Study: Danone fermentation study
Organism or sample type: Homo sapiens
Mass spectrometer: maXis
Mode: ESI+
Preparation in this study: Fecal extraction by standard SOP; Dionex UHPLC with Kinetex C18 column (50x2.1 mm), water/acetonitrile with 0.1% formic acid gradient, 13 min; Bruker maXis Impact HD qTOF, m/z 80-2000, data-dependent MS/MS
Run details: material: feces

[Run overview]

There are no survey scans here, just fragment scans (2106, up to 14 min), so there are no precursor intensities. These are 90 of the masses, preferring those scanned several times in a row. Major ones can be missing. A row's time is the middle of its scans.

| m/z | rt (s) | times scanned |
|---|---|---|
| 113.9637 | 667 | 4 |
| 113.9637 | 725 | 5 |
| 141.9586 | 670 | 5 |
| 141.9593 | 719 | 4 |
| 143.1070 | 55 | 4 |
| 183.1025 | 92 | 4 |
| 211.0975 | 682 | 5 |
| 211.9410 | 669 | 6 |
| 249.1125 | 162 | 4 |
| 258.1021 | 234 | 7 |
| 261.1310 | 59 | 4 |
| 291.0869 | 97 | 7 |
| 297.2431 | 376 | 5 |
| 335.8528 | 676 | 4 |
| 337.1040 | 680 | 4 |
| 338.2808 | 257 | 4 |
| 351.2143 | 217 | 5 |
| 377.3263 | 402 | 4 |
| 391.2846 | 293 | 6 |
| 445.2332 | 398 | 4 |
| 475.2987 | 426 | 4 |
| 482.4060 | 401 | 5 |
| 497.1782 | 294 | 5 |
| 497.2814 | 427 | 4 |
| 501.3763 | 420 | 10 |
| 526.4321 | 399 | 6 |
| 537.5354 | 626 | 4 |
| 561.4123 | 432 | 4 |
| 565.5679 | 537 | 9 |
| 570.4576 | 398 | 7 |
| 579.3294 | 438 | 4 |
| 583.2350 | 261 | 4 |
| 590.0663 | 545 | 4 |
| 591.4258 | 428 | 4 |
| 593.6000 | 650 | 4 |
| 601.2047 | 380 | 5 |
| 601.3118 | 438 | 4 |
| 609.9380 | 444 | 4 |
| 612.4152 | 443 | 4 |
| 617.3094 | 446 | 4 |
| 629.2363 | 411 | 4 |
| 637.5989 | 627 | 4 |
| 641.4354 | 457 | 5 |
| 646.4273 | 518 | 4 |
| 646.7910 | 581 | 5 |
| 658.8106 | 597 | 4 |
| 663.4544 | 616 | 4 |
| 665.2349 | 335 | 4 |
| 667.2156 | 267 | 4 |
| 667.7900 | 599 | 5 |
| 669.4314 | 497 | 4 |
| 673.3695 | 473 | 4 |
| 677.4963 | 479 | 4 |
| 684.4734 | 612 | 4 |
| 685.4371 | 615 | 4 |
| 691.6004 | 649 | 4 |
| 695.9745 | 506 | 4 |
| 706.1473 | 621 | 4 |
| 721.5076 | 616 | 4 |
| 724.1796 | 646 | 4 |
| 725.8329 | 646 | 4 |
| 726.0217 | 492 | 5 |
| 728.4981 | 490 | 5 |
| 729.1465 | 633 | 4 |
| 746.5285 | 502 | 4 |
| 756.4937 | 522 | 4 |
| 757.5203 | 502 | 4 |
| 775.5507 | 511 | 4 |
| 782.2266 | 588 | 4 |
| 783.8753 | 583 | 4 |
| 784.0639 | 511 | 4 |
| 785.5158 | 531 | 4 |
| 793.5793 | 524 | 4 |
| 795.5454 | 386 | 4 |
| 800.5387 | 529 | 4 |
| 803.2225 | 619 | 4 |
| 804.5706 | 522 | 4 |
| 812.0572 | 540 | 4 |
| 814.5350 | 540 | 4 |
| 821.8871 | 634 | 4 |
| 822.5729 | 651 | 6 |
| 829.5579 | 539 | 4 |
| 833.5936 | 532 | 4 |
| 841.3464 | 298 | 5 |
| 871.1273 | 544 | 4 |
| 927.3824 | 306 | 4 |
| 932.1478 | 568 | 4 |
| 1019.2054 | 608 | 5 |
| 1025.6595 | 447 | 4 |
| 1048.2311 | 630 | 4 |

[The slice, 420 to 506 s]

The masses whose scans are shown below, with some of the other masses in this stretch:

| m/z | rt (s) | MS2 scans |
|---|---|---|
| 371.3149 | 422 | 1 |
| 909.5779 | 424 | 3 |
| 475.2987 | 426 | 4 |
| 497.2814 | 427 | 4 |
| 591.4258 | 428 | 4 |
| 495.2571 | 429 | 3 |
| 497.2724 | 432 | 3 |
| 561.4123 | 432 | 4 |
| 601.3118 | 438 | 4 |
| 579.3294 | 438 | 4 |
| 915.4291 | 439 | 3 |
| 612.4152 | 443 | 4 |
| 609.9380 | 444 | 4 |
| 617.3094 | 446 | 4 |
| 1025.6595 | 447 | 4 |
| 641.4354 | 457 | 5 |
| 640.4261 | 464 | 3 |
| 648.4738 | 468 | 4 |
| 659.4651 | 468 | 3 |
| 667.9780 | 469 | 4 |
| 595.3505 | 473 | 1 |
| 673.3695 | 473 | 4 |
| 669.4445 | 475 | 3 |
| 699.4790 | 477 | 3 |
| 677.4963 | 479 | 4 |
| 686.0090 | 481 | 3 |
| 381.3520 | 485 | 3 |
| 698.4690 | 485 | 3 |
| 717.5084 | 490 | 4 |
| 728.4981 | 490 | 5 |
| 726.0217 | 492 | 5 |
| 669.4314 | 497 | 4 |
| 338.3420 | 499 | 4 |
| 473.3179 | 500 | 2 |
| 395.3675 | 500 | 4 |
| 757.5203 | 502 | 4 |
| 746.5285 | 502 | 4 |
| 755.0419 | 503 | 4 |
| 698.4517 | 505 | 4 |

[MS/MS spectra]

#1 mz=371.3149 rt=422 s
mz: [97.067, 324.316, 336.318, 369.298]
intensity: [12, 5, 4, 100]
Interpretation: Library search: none. Candidate ion formulas, none certain: C22H43O4+, score 0.81. Top candidate: [M+H]+ of C22H42O4.

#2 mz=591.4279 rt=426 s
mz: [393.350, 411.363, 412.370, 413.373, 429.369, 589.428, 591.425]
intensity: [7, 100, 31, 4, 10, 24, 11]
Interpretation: C35H59O7+; most likely C35H58O7 as [M+H]+. No structure assigned.
Assigned peaks:
- 393.350: C29H45+
- 411.363: C29H47O+
- 412.370: C29H48O+•
- 591.425: C35H59O7+ (precursor)
Candidates for C35H58O7 [M+H]+, with the chance of each:
- CCC(CCC(C)C1CCC2C3C(=O)C=C4CC(OC5OC(CO)C(O)C(O)C5O)CCC4(C)C3CCC12C)C(C)C (47%)
- other (53%)

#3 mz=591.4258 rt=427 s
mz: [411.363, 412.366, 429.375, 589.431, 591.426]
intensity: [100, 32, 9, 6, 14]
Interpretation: C35H59O7+; most likely C35H58O7 as [M+H]+. No structure assigned.
Assigned peaks:
- 411.363: C29H47O+
- 591.426: C35H59O7+ (precursor)
Candidates for C35H58O7 [M+H]+, with the chance of each:
- CCC(CCC(C)C1CCC2C3C(=O)C=C4CC(OC5OC(CO)C(O)C(O)C5O)CCC4(C)C3CCC12C)C(C)C (47%)
- other (53%)

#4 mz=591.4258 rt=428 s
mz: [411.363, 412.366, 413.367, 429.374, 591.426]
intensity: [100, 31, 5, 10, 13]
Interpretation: C35H59O7+; most likely C35H58O7 as [M+H]+. No structure assigned.
Assigned peaks:
- 411.363: C29H47O+
- 429.374: C29H49O2+
- 591.426: C35H59O7+ (precursor)
Candidates for C35H58O7 [M+H]+, with the chance of each:
- CCC(CCC(C)C1CCC2C3C(=O)C=C4CC(OC5OC(CO)C(O)C(O)C5O)CCC4(C)C3CCC12C)C(C)C (47%)
- other (53%)

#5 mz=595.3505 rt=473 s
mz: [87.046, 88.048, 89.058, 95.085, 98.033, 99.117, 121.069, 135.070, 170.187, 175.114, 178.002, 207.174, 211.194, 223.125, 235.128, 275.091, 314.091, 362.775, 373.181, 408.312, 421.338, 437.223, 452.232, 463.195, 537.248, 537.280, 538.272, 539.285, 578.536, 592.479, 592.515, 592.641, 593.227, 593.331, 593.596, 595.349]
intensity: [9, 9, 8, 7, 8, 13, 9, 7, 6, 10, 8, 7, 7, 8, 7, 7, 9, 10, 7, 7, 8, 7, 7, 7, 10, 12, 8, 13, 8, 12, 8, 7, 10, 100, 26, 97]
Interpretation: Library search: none. No formula scored well. Neutral losses: C4H8 to 539.285. Small ions: 99.117 C7H15+, 95.085 C7H11+.

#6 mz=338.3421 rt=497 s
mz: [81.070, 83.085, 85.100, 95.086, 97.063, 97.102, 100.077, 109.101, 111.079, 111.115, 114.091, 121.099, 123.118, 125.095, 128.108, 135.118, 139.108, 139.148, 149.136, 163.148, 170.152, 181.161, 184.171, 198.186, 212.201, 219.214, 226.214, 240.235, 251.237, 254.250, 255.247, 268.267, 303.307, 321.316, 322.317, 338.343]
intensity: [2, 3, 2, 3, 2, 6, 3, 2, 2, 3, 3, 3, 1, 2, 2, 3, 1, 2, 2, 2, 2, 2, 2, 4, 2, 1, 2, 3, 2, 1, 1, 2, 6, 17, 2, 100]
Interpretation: C22H44NO+; most likely C22H43NO as [M+H]+. No structure assigned. Class: Fatty Acyls.
Assigned peaks:
- 81.070: C6H9+
- 83.085: C6H11+
- 85.100: C6H13+
- 95.086: C7H11+
- 97.102: C7H13+
- 100.077: C5H10NO+
- 109.101: C8H13+
- 114.091: C6H12NO+
- 125.095: C8H13O+
- 128.108: C7H14NO+
- 139.148: C10H19+
- 163.148: C12H19+
- 198.186: C12H24NO+
- 212.201: C13H26NO+
- 251.237: C17H31O+ loss of C5H13N
- 321.316: C22H41O+ loss of NH3
- 338.343: C22H44NO+ (precursor)

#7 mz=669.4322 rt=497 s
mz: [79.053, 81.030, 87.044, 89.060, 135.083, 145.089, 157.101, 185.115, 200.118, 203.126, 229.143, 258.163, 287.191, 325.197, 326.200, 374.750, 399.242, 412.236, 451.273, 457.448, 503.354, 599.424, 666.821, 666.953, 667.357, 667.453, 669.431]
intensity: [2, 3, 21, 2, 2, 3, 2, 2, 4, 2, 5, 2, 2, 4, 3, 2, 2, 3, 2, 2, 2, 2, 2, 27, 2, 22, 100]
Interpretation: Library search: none. No formula scored well. Small ions: 157.101 C12H13+, 89.060 C4H9O2+, 87.044 C4H7O2+, 79.053 C6H7+.

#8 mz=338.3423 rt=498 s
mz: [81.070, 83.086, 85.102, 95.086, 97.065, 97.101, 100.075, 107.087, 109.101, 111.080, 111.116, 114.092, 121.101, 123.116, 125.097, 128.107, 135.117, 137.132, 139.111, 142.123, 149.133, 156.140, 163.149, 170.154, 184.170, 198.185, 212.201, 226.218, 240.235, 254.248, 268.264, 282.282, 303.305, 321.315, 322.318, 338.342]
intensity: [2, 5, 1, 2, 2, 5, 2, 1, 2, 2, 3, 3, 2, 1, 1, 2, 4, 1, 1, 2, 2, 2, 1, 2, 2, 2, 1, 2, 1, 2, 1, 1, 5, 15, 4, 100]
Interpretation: Lipid FA 22:1 amide (C22H43NO, [M+H]+), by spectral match.
Assigned peaks:
- 81.070: C6H9+
- 83.086: C6H11+
- 85.102: C6H13+
- 95.086: C7H11+
- 97.065: C6H9O+
- 97.101: C7H13+
- 100.075: C5H10NO+
- 109.101: C8H13+
- 111.080: C7H11O+
- 111.116: C8H15+
- 114.092: C6H12NO+
- 121.101: C9H13+
- 123.116: C9H15+
- 125.097: C8H13O+
- 128.107: C7H14NO+
- 135.117: C10H15+
- 137.132: C10H17+
- 139.111: C9H15O+
- 142.123: C8H16NO+
- 149.133: C11H17+
- 170.154: C10H20NO+
- 184.170: C11H22NO+
- 198.185: C12H24NO+
- 212.201: C13H26NO+
- 254.248: C16H32NO+ loss of C6H12
- 268.264: C17H34NO+ loss of C5H10
- 303.305: C22H39+ loss of H2O + NH3
- 321.315: C22H41O+ loss of NH3
- 338.342: C22H44NO+ (precursor)

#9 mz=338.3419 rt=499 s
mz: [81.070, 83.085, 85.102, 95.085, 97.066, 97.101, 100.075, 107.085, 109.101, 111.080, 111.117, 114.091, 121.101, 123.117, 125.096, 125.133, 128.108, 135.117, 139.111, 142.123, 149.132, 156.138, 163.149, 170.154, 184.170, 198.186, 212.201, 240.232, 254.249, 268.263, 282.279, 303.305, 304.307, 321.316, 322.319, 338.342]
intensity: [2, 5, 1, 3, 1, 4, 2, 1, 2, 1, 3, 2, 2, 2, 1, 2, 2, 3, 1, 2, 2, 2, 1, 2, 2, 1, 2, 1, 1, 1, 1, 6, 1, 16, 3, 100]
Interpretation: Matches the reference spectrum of FA 22:1 amide: C22H43NO, ion [M+H]+.
Assigned peaks:
- 81.070: C6H9+
- 83.085: C6H11+
- 85.102: C6H13+
- 95.085: C7H11+
- 97.066: C6H9O+
- 97.101: C7H13+
- 100.075: C5H10NO+
- 107.085: C8H11+
- 109.101: C8H13+
- 111.080: C7H11O+
- 111.117: C8H15+
- 114.091: C6H12NO+
- 121.101: C9H13+
- 123.117: C9H15+
- 125.096: C8H13O+
- 125.133: C9H17+
- 128.108: C7H14NO+
- 135.117: C10H15+
- 139.111: C9H15O+
- 142.123: C8H16NO+
- 149.132: C11H17+
- 156.138: C9H18NO+
- 170.154: C10H20NO+
- 184.170: C11H22NO+
- 212.201: C13H26NO+
- 240.232: C15H30NO+ loss of C7H14
- 254.249: C16H32NO+ loss of C6H12
- 268.263: C17H34NO+ loss of C5H10
- 282.279: C18H36NO+ loss of C4H8
- 303.305: C22H39+ loss of H2O + NH3
- 321.316: C22H41O+ loss of NH3
- 338.342: C22H44NO+ (precursor)

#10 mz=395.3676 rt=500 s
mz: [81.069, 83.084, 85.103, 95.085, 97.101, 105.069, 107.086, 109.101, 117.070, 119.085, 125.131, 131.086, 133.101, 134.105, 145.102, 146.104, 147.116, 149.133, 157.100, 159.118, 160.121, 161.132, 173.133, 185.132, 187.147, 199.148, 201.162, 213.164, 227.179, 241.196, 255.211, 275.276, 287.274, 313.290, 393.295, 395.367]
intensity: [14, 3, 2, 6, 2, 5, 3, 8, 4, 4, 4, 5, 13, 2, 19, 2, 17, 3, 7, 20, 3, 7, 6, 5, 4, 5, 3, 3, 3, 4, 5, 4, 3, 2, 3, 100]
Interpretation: Ion formula probably C29H47+.
Assigned peaks:
- 81.069: C6H9+
- 95.085: C7H11+
- 97.101: C7H13+
- 105.069: C8H9+
- 107.086: C8H11+
- 109.101: C8H13+
- 117.070: C9H9+
- 119.085: C9H11+
- 131.086: C10H11+
- 133.101: C10H13+
- 145.102: C11H13+
- 147.116: C11H15+
- 157.100: C12H13+
- 161.132: C12H17+
- 185.132: C14H17+
- 199.148: C15H19+
- 213.164: C16H21+
- 227.179: C17H23+
- 255.211: C19H27+
- 287.274: C21H35+
- 313.290: C23H37+ loss of C6H10
- 395.367: C29H47+ (precursor)
Candidates, with the chance of each:
- Ikshusterol, CCC(CCC(C)C1CCC2C3C(O)C=C4CC(O)CCC4(C)C3CCC12C)C(C)C as [M+H-2H2O]+ (19%)
- Stigmast-4-ene-3,6-diol, CCC(CCC(C)C1CCC2C3CC(O)C4=CC(O)CCC4(C)C3CCC12C)C(C)C as [M+H-2H2O]+ (4%)
- CCC(CCC(C)C1CCC2C3C=CC4=CC=CCC4(C)C3CCC12C)C(C)C as [M+H]+ (4%)
- other (73%)

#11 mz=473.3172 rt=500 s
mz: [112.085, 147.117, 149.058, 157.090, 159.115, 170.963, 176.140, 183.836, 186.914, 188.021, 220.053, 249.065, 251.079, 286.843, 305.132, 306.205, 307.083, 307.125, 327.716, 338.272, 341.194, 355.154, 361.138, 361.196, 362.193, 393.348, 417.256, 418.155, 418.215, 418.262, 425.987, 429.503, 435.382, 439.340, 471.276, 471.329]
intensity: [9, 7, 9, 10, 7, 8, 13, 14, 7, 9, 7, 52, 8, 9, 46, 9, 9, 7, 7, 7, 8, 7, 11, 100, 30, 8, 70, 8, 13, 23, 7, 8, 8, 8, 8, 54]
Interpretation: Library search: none. No formula scored well. Neutral losses: C4H8 to 417.256. Small ions: 147.117 C11H15+.

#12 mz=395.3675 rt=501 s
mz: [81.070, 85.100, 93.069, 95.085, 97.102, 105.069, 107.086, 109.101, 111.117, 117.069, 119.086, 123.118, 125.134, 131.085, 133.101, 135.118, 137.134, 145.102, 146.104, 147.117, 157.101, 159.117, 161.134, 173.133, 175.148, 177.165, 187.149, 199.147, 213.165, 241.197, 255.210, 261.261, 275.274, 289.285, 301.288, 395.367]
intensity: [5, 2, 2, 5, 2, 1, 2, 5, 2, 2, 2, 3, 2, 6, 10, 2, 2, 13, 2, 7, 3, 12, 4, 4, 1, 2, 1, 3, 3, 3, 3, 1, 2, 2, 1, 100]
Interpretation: Ion formula probably C29H47+. Class: Steroids and steroid derivatives.
Assigned peaks:
- 81.070: C6H9+
- 93.069: C7H9+
- 95.085: C7H11+
- 97.102: C7H13+
- 105.069: C8H9+
- 107.086: C8H11+
- 109.101: C8H13+
- 111.117: C8H15+
- 117.069: C9H9+
- 119.086: C9H11+
- 131.085: C10H11+
- 133.101: C10H13+
- 147.117: C11H15+
- 157.101: C12H13+
- 159.117: C12H15+
- 173.133: C13H17+
- 175.148: C13H19+
- 199.147: C15H19+
- 255.210: C19H27+
- 275.274: C20H35+
- 301.288: C22H37+ loss of C7H10
- 395.367: C29H47+ (precursor)
Candidates, with the chance of each:
- Ikshusterol, CCC(CCC(C)C1CCC2C3C(O)C=C4CC(O)CCC4(C)C3CCC12C)C(C)C as [M+H-2H2O]+ (19%)
- Stigmast-4-ene-3,6-diol, CCC(CCC(C)C1CCC2C3CC(O)C4=CC(O)CCC4(C)C3CCC12C)C(C)C as [M+H-2H2O]+ (4%)
- CCC(CCC(C)C1CCC2C3C=CC4=CC=CCC4(C)C3CCC12C)C(C)C as [M+H]+ (4%)
- other (73%)

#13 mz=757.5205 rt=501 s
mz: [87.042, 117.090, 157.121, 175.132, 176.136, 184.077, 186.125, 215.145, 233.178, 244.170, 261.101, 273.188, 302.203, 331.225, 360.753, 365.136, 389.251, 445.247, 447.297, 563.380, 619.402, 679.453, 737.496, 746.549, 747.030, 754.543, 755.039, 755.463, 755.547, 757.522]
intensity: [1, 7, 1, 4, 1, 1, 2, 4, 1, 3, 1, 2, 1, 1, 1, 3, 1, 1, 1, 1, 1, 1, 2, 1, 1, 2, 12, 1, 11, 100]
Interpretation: Ion formula probably C41H75NO9P+. The selected precursor is its M+1 isotope peak.

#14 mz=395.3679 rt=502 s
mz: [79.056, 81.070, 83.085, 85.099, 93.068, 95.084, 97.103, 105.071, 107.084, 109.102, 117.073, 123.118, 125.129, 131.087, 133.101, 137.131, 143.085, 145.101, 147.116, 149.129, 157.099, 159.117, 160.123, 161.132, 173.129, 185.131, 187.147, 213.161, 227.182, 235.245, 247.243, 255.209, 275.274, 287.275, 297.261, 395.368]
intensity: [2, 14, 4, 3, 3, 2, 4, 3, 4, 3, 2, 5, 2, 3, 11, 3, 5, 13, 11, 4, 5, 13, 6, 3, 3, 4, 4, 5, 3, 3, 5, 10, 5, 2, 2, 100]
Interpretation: Ion formula probably C29H47+.
Assigned peaks:
- 81.070: C6H9+
- 83.085: C6H11+
- 109.102: C8H13+
- 133.101: C10H13+
- 137.131: C10H17+
- 143.085: C11H11+
- 145.101: C11H13+
- 147.116: C11H15+
- 159.117: C12H15+
- 161.132: C12H17+
- 247.243: C18H31+
- 255.209: C19H27+
- 275.274: C20H35+
- 395.368: C29H47+ (precursor)
Candidates, with the chance of each:
- Ikshusterol, CCC(CCC(C)C1CCC2C3C(O)C=C4CC(O)CCC4(C)C3CCC12C)C(C)C as [M+H-2H2O]+ (19%)
- Stigmast-4-ene-3,6-diol, CCC(CCC(C)C1CCC2C3CC(O)C4=CC(O)CCC4(C)C3CCC12C)C(C)C as [M+H-2H2O]+ (4%)
- CCC(CCC(C)C1CCC2C3C=CC4=CC=CCC4(C)C3CCC12C)C(C)C as [M+H]+ (4%)
- other (73%)

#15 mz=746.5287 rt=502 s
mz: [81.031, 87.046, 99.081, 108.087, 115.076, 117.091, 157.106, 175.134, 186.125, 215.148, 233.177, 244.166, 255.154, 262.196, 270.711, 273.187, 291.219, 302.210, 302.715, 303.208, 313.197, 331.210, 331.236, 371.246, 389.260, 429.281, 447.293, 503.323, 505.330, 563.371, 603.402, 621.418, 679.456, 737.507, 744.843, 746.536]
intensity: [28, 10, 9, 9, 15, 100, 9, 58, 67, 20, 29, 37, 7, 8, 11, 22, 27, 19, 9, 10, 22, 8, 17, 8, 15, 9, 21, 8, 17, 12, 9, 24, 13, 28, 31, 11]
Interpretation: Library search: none. No formula scored well. Small ions: 117.091 C6H13O2+, 115.076 C6H11O2+.

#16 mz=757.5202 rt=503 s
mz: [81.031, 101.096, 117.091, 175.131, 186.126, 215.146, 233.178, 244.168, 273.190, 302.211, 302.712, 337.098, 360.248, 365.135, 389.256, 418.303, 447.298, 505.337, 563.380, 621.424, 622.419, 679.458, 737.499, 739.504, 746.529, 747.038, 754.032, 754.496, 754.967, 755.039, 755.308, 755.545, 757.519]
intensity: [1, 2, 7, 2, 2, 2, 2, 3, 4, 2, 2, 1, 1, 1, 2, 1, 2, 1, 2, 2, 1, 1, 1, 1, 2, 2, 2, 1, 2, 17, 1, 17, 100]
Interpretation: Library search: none. No formula scored well. Small ions: 117.091 C6H13O2+, 101.096 C6H13O+.

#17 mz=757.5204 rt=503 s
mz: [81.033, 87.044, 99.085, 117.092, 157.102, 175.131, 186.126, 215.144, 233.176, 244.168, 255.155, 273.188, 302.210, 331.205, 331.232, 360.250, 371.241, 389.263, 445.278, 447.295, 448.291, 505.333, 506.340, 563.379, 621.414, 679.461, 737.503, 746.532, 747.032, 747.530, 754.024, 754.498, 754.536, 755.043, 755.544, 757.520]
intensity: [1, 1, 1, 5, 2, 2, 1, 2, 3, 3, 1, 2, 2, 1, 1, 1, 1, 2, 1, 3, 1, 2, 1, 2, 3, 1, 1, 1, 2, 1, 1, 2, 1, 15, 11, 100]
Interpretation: Ion formula probably C41H75NO9P+. The selected precursor is its M+1 isotope peak.

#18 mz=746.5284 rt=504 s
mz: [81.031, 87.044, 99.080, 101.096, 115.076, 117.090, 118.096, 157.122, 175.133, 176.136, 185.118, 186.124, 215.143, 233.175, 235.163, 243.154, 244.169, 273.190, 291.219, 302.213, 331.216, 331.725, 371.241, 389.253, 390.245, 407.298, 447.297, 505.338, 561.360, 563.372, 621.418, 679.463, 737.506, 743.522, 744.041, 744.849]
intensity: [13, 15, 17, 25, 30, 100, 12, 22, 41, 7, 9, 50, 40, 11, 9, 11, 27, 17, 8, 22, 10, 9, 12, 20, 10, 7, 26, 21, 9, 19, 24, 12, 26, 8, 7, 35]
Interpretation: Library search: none. No formula scored well. Small ions: 157.122 C9H17O2+, 101.096 C6H13O+, 99.080 C6H11O+, 87.044 C4H7O2+.

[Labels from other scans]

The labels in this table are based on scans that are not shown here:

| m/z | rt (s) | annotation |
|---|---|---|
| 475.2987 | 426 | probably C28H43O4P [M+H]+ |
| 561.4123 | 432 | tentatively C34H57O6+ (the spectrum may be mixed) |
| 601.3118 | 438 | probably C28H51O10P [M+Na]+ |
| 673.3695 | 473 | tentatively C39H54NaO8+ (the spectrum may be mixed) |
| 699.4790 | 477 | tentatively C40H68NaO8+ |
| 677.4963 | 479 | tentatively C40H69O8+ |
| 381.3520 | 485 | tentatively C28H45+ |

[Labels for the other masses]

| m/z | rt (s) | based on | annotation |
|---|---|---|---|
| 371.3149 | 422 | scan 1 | unknown |
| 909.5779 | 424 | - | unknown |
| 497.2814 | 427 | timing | probably [M+Na]+ of the molecule that gives 475.2987 (C28H43O4P) |
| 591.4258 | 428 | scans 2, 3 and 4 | probably C35H58O7 [M+H]+ |
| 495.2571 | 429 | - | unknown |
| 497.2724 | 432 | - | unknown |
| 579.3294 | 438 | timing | probably [M+H]+ of the molecule that gives 601.3118 (C28H51O10P) |
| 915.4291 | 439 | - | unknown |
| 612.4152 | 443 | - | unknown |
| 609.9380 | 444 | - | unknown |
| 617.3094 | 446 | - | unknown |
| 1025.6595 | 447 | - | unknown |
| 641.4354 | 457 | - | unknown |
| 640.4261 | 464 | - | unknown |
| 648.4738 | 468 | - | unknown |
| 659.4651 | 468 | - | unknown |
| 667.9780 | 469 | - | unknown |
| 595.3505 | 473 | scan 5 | unknown |
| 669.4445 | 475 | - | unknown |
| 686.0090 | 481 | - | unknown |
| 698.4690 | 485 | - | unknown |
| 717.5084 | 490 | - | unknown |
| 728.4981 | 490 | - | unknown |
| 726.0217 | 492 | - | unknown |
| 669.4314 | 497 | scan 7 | unknown |
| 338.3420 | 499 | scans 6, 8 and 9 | putatively FA 22:1 amide, C22H43NO [M+H]+, usually a lab contaminant |
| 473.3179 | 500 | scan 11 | unknown |
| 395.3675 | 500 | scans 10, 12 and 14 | tentatively C29H47+ |
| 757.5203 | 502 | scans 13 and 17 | perhaps an isotope peak of C41H75NO9P+ |
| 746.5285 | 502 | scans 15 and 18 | unknown |
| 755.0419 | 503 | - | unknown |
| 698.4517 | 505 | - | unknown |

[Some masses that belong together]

- At 426 s, 2 masses probably come from one molecule, C28H43O4P: 475.2987 [M+H]+ and 497.2814 [M+Na]+.
- At 438 s, 2 masses probably come from one molecule, C28H51O10P: 601.3118 [M+Na]+ and 579.3294 [M+H]+.